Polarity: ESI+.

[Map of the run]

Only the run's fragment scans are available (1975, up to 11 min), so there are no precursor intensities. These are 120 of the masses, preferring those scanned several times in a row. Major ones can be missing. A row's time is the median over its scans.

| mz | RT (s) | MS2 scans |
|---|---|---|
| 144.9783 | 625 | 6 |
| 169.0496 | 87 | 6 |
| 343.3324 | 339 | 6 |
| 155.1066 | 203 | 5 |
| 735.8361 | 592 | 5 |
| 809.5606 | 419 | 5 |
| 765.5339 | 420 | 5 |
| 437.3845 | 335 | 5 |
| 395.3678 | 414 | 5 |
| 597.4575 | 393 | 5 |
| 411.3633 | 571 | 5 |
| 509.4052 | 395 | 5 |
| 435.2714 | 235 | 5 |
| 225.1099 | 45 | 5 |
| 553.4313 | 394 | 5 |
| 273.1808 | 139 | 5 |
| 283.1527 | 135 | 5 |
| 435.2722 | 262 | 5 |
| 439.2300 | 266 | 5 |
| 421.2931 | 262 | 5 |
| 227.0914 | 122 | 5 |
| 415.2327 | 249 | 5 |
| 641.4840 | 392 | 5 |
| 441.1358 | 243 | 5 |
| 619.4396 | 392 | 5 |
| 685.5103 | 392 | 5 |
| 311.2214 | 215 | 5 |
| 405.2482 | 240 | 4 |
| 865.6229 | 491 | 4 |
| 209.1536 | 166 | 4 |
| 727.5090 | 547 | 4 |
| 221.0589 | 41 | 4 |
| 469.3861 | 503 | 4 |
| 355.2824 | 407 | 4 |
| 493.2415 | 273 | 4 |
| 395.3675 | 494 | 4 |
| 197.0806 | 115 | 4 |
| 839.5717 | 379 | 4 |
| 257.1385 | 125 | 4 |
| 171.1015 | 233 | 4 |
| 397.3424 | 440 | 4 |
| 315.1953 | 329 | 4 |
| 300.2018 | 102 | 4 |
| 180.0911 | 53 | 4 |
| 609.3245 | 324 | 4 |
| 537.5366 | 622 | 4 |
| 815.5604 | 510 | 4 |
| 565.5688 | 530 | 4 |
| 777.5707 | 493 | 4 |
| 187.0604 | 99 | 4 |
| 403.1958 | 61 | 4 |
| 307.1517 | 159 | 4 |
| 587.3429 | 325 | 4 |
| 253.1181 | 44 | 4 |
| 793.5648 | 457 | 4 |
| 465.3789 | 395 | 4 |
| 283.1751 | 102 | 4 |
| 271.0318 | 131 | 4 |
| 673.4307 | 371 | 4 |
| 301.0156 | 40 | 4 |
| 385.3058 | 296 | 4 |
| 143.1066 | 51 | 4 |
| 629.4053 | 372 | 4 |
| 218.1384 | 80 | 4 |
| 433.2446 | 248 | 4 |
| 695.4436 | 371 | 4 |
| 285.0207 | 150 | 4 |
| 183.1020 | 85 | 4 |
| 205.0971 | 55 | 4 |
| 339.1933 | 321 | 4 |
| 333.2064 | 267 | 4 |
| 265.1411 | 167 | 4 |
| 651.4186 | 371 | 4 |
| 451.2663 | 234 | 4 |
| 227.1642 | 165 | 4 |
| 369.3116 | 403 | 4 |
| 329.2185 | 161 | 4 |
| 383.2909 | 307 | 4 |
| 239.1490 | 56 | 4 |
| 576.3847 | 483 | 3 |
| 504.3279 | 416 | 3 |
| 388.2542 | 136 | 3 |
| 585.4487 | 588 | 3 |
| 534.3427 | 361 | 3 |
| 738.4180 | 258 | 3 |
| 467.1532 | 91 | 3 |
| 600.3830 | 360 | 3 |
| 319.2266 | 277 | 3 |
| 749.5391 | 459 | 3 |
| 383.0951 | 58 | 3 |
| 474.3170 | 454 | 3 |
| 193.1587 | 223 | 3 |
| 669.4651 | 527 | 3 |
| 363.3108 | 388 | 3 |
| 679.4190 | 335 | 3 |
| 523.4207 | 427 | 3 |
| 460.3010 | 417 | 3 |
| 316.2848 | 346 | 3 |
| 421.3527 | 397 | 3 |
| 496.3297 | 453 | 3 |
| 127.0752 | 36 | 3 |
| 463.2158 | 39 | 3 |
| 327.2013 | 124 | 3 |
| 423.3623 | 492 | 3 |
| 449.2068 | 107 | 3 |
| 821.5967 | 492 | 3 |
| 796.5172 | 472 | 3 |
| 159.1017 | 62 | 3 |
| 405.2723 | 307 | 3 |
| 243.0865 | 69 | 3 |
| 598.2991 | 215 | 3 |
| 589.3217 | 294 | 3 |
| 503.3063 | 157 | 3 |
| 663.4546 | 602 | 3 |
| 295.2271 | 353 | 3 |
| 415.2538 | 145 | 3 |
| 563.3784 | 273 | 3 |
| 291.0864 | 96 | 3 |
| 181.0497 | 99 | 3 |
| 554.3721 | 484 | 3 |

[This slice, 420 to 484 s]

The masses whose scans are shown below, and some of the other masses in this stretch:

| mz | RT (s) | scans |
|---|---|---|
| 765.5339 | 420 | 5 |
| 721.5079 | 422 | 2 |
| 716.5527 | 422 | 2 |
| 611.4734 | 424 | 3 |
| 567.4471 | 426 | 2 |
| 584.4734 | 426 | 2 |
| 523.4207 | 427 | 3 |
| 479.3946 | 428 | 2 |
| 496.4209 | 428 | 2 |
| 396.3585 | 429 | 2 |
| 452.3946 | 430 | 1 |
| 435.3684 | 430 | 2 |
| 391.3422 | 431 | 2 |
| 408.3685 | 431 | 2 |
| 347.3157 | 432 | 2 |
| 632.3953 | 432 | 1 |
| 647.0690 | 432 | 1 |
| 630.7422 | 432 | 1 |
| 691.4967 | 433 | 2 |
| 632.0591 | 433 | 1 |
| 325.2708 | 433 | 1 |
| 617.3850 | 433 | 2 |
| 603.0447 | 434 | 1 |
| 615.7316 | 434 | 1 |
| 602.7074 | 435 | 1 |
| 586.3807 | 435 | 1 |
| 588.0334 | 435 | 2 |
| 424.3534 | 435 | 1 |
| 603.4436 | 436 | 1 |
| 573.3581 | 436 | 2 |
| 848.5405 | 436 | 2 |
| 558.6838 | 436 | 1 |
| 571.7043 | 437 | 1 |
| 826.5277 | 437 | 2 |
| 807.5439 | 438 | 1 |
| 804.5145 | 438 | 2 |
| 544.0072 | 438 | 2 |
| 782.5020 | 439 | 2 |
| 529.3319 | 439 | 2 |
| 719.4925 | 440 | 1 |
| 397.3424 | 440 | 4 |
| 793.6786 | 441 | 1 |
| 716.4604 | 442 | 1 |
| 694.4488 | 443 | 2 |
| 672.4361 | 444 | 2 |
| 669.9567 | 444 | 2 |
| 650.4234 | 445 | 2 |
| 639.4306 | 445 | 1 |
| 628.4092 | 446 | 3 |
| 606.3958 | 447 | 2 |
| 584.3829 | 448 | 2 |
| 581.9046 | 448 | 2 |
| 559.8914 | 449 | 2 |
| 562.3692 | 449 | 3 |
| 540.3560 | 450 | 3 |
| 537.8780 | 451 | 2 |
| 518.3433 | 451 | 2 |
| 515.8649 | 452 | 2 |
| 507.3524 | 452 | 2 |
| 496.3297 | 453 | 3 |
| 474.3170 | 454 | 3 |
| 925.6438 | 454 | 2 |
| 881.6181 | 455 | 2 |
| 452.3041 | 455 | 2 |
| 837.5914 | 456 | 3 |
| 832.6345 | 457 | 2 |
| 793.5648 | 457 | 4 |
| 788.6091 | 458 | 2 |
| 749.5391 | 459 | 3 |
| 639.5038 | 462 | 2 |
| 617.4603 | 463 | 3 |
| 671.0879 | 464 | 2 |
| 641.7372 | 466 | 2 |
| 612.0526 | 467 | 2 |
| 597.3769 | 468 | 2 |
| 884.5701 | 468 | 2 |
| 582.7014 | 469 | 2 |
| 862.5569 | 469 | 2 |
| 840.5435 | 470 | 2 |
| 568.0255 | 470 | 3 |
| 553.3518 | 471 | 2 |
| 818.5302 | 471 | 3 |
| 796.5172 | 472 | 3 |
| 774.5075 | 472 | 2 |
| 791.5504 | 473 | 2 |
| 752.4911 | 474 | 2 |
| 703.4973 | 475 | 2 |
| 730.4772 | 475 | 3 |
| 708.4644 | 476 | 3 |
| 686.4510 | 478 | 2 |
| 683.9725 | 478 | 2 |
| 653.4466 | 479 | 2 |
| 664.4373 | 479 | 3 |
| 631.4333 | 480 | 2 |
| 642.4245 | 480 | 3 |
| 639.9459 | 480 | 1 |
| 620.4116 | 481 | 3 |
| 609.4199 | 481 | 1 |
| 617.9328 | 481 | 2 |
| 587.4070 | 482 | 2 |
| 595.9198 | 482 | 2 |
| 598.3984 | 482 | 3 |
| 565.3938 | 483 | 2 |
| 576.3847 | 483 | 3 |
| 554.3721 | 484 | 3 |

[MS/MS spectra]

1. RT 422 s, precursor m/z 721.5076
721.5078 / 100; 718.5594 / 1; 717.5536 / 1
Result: Composition C36H74NaO12+; not identified further. Another ion of the same compound would help confirm this.

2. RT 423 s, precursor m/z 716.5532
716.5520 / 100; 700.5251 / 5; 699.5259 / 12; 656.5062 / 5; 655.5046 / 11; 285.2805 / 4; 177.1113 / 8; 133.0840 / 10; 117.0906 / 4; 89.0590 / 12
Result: Best ion formula, uncertain: C36H78NO12+. This scan alone may not settle the call.

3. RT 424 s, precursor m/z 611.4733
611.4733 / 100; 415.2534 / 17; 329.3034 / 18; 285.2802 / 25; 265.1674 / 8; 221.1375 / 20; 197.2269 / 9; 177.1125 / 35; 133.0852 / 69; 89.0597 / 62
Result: [M+H]+ of C32H66O10; probably CCCCCCCCCCCCCCOCCOCCOCCOCCOCCOCCOCCOCCOCCO or a near isomer.
Peak formulas, by exact mass:
m/z 611.4733 C32H67O10+ precursor
m/z 415.2534 C18H39O10+
m/z 329.3034 C20H41O3+
m/z 221.1375 C10H21O5+
m/z 197.2269 C14H29+
m/z 133.0852 C6H13O3+
m/z 89.0597 C4H9O2+

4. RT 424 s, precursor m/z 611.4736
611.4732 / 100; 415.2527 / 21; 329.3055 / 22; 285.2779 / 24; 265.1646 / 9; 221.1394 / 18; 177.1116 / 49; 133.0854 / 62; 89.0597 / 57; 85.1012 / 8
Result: [M+H]+ of C32H66O10; probably CCCCCCCCCCCCCCOCCOCCOCCOCCOCCOCCOCCOCCOCCO or a near isomer. Likely class: Organooxygen compounds.
Peak formulas, by exact mass:
m/z 611.4732 C32H67O10+ precursor
m/z 415.2527 C18H39O10+
m/z 329.3055 C20H41O3+
m/z 285.2779 C18H37O2+
m/z 265.1646 C12H25O6+
m/z 133.0854 C6H13O3+
m/z 89.0597 C4H9O2+
m/z 85.1012 C6H13+

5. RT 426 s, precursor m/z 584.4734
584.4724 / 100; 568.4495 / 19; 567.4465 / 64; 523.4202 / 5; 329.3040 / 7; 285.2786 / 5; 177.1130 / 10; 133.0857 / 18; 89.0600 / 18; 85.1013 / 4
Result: Tentatively CCCCCCCCCCCCCCOCCOCCOCCOCCOCCOCCOCCOCCO or a related isomer (C30H62O9, [M+NH4]+). Likely class: Organooxygen compounds.
Peak formulas, by exact mass:
m/z 584.4724 C30H66NO9+ precursor
m/z 567.4465 C30H63O9+ loss of NH3
m/z 523.4202 C28H59O8+ loss of C2H7NO
m/z 285.2786 C18H37O2+
m/z 133.0857 C6H13O3+
m/z 89.0600 C4H9O2+
m/z 85.1013 C6H13+

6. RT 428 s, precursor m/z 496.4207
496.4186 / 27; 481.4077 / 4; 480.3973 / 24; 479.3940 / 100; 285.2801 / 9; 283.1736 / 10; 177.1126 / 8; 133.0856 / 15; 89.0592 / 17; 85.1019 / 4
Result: Tentatively 3,6,9,12,15,18-Hexaoxadotriacontan-1-ol, CCCCCCCCCCCCCCOCCOCCOCCOCCOCCOCCO or a related isomer (C26H54O7, [M+NH4]+).
Peak formulas, by exact mass:
m/z 496.4186 C26H58NO7+ precursor
m/z 479.3940 C26H55O7+ loss of NH3
m/z 283.1736 C12H27O7+
m/z 85.1019 C6H13+

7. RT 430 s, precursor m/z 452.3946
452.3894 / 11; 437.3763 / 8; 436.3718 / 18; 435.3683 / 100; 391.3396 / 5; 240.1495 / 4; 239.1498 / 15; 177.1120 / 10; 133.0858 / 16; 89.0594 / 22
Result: Tentatively CCCCCCCCCCCCCCOCCOCCOCCOCCOCCO or a related isomer (C24H50O6, [M+NH4]+). Likely class: Organooxygen compounds.
Peak formulas, by exact mass:
m/z 452.3894 C24H54NO6+ precursor
m/z 435.3683 C24H51O6+ loss of NH3
m/z 391.3396 C22H47O5+ loss of C2H7NO

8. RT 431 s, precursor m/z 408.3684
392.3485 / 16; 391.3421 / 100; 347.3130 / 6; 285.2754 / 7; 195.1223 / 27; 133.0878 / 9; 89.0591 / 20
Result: Best ion formula, uncertain: C22H50NO5+. Another ion of the same compound would help confirm this.
Peak formulas, by exact mass:
m/z 391.3421 C22H47O5+ loss of NH3
m/z 195.1223 C8H19O5+

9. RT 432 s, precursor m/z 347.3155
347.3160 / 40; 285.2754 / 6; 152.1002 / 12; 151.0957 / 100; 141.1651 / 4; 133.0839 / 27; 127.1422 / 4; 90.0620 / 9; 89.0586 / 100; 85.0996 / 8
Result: Ion C20H43O4+, likely [M+H]+ of C20H42O4; structure open. This scan alone may not settle the call.
Candidates for C20H42O4 [M+H]+, with the chance of each:
2-[2-(2-tetradecoxyethoxy)ethoxy]ethanol, CCCCCCCCCCCCCCOCCOCCOCCO: 35%
1-[2-[2-(2-hexoxyethoxy)ethoxy]ethoxy]octane, CCCCCCCCOCCOCCOCCOCCCCCC: 3%
something else: 62%
Peak formulas, by exact mass:
m/z 347.3160 C20H43O4+ precursor
m/z 151.0957 C6H15O4+

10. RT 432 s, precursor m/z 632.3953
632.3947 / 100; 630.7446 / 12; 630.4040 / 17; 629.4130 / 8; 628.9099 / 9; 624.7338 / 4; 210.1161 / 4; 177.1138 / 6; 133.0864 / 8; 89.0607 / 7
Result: Fragments with one fitting formula: 133.0864 C6H13O3+. No formula scored well. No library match.

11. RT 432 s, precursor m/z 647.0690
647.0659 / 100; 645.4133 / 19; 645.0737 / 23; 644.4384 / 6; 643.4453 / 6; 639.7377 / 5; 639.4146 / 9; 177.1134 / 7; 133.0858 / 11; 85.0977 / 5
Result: Fragments with one fitting formula: 133.0858 C6H13O3+. No formula scored well. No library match.

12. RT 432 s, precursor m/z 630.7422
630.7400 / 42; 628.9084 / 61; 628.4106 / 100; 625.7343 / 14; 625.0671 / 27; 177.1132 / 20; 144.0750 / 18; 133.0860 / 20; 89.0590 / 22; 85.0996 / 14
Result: Fragments with one fitting formula: 133.0860 C6H13O3+, 89.0590 C4H9O2+. No formula scored well. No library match.

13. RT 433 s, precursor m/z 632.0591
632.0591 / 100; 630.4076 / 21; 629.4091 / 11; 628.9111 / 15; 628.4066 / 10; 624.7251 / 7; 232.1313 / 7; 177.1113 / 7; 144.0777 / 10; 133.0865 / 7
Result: No formula scored well. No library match.

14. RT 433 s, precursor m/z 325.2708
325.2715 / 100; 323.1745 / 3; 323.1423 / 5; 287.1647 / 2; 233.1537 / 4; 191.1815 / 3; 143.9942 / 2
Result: Composition C18H38NaO3+; not identified further. Another ion of the same compound would help confirm this.

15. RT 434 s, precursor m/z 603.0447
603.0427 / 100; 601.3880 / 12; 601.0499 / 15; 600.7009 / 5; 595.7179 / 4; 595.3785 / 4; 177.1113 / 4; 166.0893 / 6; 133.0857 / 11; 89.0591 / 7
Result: Fragments with one fitting formula: 133.0857 C6H13O3+, 89.0591 C4H9O2+. No formula scored well. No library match.

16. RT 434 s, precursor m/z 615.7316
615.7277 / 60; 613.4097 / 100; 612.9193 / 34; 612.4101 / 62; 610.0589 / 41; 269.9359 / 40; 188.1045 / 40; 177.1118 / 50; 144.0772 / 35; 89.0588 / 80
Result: Fragments with one fitting formula: 89.0588 C4H9O2+. No formula scored well. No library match.

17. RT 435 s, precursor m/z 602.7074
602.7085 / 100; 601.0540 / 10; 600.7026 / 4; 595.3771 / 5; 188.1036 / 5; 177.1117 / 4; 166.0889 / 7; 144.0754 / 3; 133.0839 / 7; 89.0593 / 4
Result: Fragments with one fitting formula: 89.0593 C4H9O2+. No formula scored well. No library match.

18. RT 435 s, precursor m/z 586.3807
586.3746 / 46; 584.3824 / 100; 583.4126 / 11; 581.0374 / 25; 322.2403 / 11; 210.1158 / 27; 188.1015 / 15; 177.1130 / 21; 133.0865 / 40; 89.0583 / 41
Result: Best ion formula, uncertain: C27H56NO12+. This spectrum alone may not be enough to confirm it.

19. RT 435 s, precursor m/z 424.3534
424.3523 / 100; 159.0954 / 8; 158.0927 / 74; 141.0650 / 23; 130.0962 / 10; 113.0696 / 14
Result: Composition C24H46N3O3+; not identified further. This scan alone may not settle the call.
Peak formulas, by exact mass:
m/z 424.3523 C24H46N3O3+ precursor
m/z 158.0927 C6H12N3O2+
m/z 141.0650 C6H9N2O2+

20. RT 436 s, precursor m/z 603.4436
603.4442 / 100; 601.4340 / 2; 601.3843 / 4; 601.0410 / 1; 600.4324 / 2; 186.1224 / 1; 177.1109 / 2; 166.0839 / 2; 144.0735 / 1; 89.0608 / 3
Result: Best ion formula, uncertain: C31H64NaO9+. Another ion of the same compound would help confirm this.

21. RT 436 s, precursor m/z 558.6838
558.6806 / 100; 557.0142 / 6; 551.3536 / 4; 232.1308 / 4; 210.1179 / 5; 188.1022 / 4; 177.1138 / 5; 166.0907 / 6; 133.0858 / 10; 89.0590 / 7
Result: Fragments with one fitting formula: 133.0858 C6H13O3+, 89.0590 C4H9O2+. No formula scored well. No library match.

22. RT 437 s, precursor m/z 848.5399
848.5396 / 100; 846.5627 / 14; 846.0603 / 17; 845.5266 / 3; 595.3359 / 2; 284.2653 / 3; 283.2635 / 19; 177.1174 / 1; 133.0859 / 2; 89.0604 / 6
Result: Fragments with one fitting formula: 133.0859 C6H13O3+. No formula scored well. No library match.

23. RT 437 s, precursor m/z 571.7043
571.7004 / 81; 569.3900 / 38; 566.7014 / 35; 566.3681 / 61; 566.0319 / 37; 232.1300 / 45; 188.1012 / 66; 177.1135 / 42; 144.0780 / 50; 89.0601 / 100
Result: Fragments with one fitting formula: 89.0601 C4H9O2+. No formula scored well. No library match.

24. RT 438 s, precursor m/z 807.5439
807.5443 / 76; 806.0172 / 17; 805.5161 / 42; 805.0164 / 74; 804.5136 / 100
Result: Best ion formula, uncertain: C40H80NaO14+. Another ion of the same compound would help confirm this.

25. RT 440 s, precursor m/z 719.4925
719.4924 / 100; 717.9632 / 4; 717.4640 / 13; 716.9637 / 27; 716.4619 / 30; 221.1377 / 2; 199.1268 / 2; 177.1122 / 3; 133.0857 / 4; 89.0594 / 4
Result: Best ion formula, uncertain: C36H72NaO12+.

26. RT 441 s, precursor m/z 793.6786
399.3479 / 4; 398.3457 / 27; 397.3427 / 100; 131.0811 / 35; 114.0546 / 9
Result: Best ion formula, uncertain: C46H89N4O6+. Another ion of the same compound would help confirm this.
Peak formulas, by exact mass:
m/z 397.3427 C23H45N2O3+
m/z 131.0811 C5H11N2O2+
m/z 114.0546 C5H8NO2+

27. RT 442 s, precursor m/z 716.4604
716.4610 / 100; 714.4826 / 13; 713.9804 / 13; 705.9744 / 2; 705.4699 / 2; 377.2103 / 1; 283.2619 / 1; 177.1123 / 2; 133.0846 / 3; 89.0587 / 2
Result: Best ion formula, uncertain: C34H70NO12S+. This scan alone may not settle the call.

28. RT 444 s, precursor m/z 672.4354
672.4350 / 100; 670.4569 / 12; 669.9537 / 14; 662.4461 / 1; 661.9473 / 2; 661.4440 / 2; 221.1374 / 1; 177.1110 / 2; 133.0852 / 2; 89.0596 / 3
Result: Fragments with one fitting formula: 89.0596 C4H9O2+. No formula scored well. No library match.

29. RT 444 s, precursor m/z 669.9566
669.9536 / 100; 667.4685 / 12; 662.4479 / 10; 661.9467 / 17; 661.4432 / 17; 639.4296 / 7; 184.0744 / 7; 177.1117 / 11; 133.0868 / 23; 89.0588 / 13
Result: Fragments with one fitting formula: 89.0588 C4H9O2+. No formula scored well. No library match.

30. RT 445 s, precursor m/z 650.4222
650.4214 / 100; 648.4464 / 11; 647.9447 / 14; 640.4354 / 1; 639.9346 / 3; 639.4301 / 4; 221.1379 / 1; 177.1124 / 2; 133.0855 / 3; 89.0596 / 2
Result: Fragments with one fitting formula: 133.0855 C6H13O3+, 89.0596 C4H9O2+. No formula scored well. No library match.

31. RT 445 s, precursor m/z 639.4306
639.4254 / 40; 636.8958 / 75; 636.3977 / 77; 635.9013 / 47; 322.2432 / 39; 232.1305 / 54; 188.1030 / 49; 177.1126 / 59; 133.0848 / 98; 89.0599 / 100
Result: Fragments with one fitting formula: 89.0599 C4H9O2+. No formula scored well. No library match.

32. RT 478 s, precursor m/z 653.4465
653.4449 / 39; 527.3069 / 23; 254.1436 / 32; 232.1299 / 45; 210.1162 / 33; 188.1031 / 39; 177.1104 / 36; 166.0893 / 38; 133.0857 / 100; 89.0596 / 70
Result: Fragments with one fitting formula: 133.0857 C6H13O3+, 89.0596 C4H9O2+. No formula scored well. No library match.

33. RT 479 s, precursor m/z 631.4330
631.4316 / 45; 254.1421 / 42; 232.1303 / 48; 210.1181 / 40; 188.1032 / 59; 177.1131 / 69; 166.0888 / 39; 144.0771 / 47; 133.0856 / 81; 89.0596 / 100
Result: Fragments with one fitting formula: 133.0856 C6H13O3+, 89.0596 C4H9O2+. No formula scored well. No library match.

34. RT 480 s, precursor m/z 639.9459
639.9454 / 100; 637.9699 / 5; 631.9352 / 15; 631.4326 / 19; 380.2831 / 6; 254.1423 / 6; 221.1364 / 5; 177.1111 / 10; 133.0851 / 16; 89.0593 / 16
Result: Fragments with one fitting formula: 89.0593 C4H9O2+. No formula scored well. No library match.

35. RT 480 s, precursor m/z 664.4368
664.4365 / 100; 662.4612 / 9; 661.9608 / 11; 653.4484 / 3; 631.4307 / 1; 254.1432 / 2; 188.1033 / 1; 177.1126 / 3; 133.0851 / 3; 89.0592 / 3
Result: Fragments with one fitting formula: 89.0592 C4H9O2+. No formula scored well. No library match.

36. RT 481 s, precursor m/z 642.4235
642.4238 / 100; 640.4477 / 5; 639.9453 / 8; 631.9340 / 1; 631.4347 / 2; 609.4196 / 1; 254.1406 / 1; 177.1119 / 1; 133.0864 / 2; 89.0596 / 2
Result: Fragments with one fitting formula: 133.0864 C6H13O3+, 89.0596 C4H9O2+. No formula scored well. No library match.

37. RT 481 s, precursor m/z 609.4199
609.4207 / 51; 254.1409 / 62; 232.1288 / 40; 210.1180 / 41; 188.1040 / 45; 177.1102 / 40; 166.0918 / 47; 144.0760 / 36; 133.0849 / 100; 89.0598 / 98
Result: Fragments with one fitting formula: 144.0760 C5H10N3O2+, 89.0598 C4H9O2+. No formula scored well. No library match.

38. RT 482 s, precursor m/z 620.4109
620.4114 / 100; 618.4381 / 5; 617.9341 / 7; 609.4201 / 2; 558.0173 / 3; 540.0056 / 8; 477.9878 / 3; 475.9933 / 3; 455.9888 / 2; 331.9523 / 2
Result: No formula scored well. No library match.

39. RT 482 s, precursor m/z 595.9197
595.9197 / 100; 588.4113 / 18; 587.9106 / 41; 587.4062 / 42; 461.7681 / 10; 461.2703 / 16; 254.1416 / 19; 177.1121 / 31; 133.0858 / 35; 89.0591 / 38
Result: Fragments with one fitting formula: 133.0858 C6H13O3+, 89.0591 C4H9O2+. No formula scored well. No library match.

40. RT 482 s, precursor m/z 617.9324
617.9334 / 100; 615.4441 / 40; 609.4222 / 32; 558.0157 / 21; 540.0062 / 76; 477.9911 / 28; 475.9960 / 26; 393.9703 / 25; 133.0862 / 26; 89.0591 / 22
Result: Likely inorganic or metal-containing ion. This scan alone may not settle the call.

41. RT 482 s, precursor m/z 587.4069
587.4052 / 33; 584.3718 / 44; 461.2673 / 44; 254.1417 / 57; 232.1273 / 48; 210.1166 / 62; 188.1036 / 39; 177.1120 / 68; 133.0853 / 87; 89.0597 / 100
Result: Fragments with one fitting formula: 89.0597 C4H9O2+. Ranked ion formulas (unconfirmed): C32H60O7P+ 0.21. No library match.

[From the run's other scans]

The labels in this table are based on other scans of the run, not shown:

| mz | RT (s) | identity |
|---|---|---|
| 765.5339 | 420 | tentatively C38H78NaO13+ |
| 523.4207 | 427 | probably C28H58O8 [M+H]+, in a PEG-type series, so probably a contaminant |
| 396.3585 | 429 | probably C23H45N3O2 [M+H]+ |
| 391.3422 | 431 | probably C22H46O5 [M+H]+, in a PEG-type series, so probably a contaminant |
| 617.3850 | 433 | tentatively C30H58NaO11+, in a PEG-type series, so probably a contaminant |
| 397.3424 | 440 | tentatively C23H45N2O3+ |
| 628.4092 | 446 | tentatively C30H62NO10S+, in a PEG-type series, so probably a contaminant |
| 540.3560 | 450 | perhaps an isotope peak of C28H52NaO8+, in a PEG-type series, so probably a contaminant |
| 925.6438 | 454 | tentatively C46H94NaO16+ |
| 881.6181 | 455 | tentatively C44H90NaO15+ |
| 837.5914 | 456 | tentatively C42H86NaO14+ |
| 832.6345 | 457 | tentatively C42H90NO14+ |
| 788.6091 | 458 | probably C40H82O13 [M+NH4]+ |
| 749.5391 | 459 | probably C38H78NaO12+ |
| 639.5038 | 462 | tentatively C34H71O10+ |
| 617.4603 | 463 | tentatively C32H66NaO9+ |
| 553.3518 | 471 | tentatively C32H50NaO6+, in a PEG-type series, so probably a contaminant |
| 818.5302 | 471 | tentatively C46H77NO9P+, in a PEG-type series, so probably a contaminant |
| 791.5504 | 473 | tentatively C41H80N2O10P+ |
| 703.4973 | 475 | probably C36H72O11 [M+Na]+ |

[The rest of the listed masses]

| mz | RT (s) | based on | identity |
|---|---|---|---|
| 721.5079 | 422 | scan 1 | probably C36H74NaO12+ |
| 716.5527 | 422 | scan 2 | tentatively C36H78NO12+ |
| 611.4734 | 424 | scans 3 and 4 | likely CCCCCCCCCCCCCCOCCOCCOCCOCCOCCOCCOCCOCCOCCO or an isomer, C32H66O10 [M+H]+, usually a lab contaminant |
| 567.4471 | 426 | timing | probably [M+H]+ of the molecule that gives 584.4734 (tentatively CCCCCCCCCCCCCCOCCOCCOCCOCCOCCOCCOCCOCCO or an isomer), usually a lab contaminant |
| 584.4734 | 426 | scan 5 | tentatively CCCCCCCCCCCCCCOCCOCCOCCOCCOCCOCCOCCOCCO or an isomer, C30H62O9 [M+NH4]+, usually a lab contaminant |
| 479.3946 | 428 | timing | probably [M+H]+ of the molecule that gives 496.4209 (tentatively 3,6,9,12,15,18-Hexaoxadotriacontan-1-ol or an isomer), usually a lab contaminant |
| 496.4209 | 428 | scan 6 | tentatively 3,6,9,12,15,18-Hexaoxadotriacontan-1-ol or an isomer, C26H54O7 [M+NH4]+, usually a lab contaminant |
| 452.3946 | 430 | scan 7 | tentatively CCCCCCCCCCCCCCOCCOCCOCCOCCOCCO or an isomer, C24H50O6 [M+NH4]+, usually a lab contaminant |
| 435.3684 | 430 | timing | probably [M+H]+ of the molecule that gives 452.3946 (tentatively CCCCCCCCCCCCCCOCCOCCOCCOCCOCCO or an isomer), usually a lab contaminant |
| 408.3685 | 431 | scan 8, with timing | probably [M+NH4]+ of the molecule that gives 391.3422 (C22H46O5), in a PEG-type series, so probably a contaminant |
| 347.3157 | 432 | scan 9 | probably C20H42O4 [M+H]+, in a PEG-type series, so probably a contaminant |
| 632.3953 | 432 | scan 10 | no label |
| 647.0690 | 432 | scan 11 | no label |
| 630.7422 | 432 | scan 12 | no label |
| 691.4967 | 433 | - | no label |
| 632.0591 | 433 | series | probably a PEG-type polymer or detergent, one of a series 44.026 Da apart in neutral mass |
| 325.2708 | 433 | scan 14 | probably C18H38NaO3+ |
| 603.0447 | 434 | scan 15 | no label |
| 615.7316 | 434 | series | probably a PEG-type polymer or detergent, one of a series 44.026 Da apart in neutral mass |
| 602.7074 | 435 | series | probably a PEG-type polymer or detergent, one of a series 44.026 Da apart in neutral mass |
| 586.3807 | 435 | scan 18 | tentatively C27H56NO12+, in a PEG-type series, so probably a contaminant |
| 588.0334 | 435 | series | probably a PEG-type polymer or detergent, one of a series 44.026 Da apart in neutral mass |
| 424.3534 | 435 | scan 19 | probably C24H46N3O3+ |
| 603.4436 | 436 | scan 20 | tentatively C31H64NaO9+ |
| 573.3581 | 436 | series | probably a PEG-type polymer or detergent, one of a series 44.026 Da apart in neutral mass |
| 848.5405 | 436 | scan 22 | no label |
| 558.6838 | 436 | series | probably a PEG-type polymer or detergent, one of a series 44.026 Da apart in neutral mass |
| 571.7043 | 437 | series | probably a PEG-type polymer or detergent, one of a series 44.026 Da apart in neutral mass |
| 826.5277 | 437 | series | probably a PEG-type polymer or detergent, one of a series 44.026 Da apart in neutral mass |
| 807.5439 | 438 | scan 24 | tentatively C40H80NaO14+ |
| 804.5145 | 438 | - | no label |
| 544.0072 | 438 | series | probably a PEG-type polymer or detergent, one of a series 44.026 Da apart in neutral mass |
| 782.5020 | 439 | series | probably a PEG-type polymer or detergent, one of a series 44.026 Da apart in neutral mass |
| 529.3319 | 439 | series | probably a PEG-type polymer or detergent, one of a series 44.026 Da apart in neutral mass |
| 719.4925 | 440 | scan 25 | tentatively C36H72NaO12+ |
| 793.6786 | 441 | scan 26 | tentatively C46H89N4O6+ |
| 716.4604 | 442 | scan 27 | tentatively C34H70NO12S+, in a PEG-type series, so probably a contaminant |
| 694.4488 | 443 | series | probably a PEG-type polymer or detergent, one of a series 44.026 Da apart in neutral mass |
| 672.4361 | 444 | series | probably a PEG-type polymer or detergent, one of a series 44.026 Da apart in neutral mass |
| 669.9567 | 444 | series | probably a PEG-type polymer or detergent, one of a series 44.026 Da apart in neutral mass |
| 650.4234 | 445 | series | probably a PEG-type polymer or detergent, one of a series 44.026 Da apart in neutral mass |
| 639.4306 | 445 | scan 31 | no label |
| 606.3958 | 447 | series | probably a PEG-type polymer or detergent, one of a series 44.026 Da apart in neutral mass |
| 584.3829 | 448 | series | probably a PEG-type polymer or detergent, one of a series 44.026 Da apart in neutral mass |
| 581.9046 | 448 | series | probably a PEG-type polymer or detergent, one of a series 44.026 Da apart in neutral mass |
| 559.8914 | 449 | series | probably a PEG-type polymer or detergent, one of a series 44.026 Da apart in neutral mass |
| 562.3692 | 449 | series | probably a PEG-type polymer or detergent, one of a series 44.026 Da apart in neutral mass |
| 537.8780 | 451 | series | probably a PEG-type polymer or detergent, one of a series 44.026 Da apart in neutral mass |
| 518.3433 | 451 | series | probably a PEG-type polymer or detergent, one of a series 44.026 Da apart in neutral mass |
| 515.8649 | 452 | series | probably a PEG-type polymer or detergent, one of a series 44.026 Da apart in neutral mass |
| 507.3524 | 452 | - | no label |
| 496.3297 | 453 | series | probably a PEG-type polymer or detergent, one of a series 44.026 Da apart in neutral mass |
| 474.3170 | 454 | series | probably a PEG-type polymer or detergent, one of a series 44.026 Da apart in neutral mass |
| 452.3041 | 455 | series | probably a PEG-type polymer or detergent, one of a series 44.026 Da apart in neutral mass |
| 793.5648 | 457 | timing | probably [M+Na]+ of the molecule that gives 788.6091 (C40H82O13) |
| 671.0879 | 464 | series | probably a PEG-type polymer or detergent, one of a series 44.026 Da apart in neutral mass |
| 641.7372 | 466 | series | probably a PEG-type polymer or detergent, one of a series 44.026 Da apart in neutral mass |
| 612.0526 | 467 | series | probably a PEG-type polymer or detergent, one of a series 44.026 Da apart in neutral mass |
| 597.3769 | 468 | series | probably a PEG-type polymer or detergent, one of a series 44.026 Da apart in neutral mass |
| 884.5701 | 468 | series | probably a PEG-type polymer or detergent, one of a series 44.026 Da apart in neutral mass |
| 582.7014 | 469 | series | probably a PEG-type polymer or detergent, one of a series 44.026 Da apart in neutral mass |
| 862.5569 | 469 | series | probably a PEG-type polymer or detergent, one of a series 44.026 Da apart in neutral mass |
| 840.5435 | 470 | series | probably a PEG-type polymer or detergent, one of a series 44.026 Da apart in neutral mass |
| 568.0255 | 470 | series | probably a PEG-type polymer or detergent, one of a series 44.026 Da apart in neutral mass |
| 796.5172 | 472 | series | probably a PEG-type polymer or detergent, one of a series 44.026 Da apart in neutral mass |
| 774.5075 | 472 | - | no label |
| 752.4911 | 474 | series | probably a PEG-type polymer or detergent, one of a series 44.026 Da apart in neutral mass |
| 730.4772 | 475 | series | probably a PEG-type polymer or detergent, one of a series 44.026 Da apart in neutral mass |
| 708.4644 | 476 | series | probably a PEG-type polymer or detergent, one of a series 44.026 Da apart in neutral mass |
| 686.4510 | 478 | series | probably a PEG-type polymer or detergent, one of a series 44.026 Da apart in neutral mass |
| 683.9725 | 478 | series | probably a PEG-type polymer or detergent, one of a series 44.026 Da apart in neutral mass |
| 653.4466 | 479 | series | probably a PEG-type polymer or detergent, one of a series 44.026 Da apart in neutral mass |
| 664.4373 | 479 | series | probably a PEG-type polymer or detergent, one of a series 44.026 Da apart in neutral mass |
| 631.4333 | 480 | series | probably a PEG-type polymer or detergent, one of a series 44.026 Da apart in neutral mass |
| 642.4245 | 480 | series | probably a PEG-type polymer or detergent, one of a series 44.026 Da apart in neutral mass |
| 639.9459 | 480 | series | probably a PEG-type polymer or detergent, one of a series 44.026 Da apart in neutral mass |
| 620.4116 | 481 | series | probably a PEG-type polymer or detergent, one of a series 44.026 Da apart in neutral mass |
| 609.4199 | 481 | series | probably a PEG-type polymer or detergent, one of a series 44.026 Da apart in neutral mass |
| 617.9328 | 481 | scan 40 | probably an inorganic or metal-containing ion, in a PEG-type series, so probably a contaminant |
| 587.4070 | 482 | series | probably a PEG-type polymer or detergent, one of a series 44.026 Da apart in neutral mass |
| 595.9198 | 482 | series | probably a PEG-type polymer or detergent, one of a series 44.026 Da apart in neutral mass |
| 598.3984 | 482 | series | probably a PEG-type polymer or detergent, one of a series 44.026 Da apart in neutral mass |
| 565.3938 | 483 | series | probably a PEG-type polymer or detergent, one of a series 44.026 Da apart in neutral mass |
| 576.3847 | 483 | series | probably a PEG-type polymer or detergent, one of a series 44.026 Da apart in neutral mass |
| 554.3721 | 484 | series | probably a PEG-type polymer or detergent, one of a series 44.026 Da apart in neutral mass |

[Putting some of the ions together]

- At 426 s, 2 masses probably come from one molecule, tentatively CCCCCCCCCCCCCCOCCOCCOCCOCCOCCOCCOCCOCCO or an isomer (C30H62O9), usually a lab contaminant: 584.4734 [M+NH4]+ and 567.4471 [M+H]+.
- At 428 s, 2 masses probably come from one molecule, tentatively 3,6,9,12,15,18-Hexaoxadotriacontan-1-ol or an isomer (C26H54O7), usually a lab contaminant: 496.4209 [M+NH4]+ and 479.3946 [M+H]+.
- At 430 s, 2 masses probably come from one molecule, tentatively CCCCCCCCCCCCCCOCCOCCOCCOCCOCCO or an isomer (C24H50O6), usually a lab contaminant: 452.3946 [M+NH4]+ and 435.3684 [M+H]+.
- At 431 s, 2 masses probably come from one molecule, C22H46O5, in a PEG-type series, so probably a contaminant: 391.3422 [M+H]+ and 408.3685 [M+NH4]+.
- At 458 s, 2 masses probably come from one molecule, C40H82O13: 788.6091 [M+NH4]+ and 793.5648 [M+Na]+.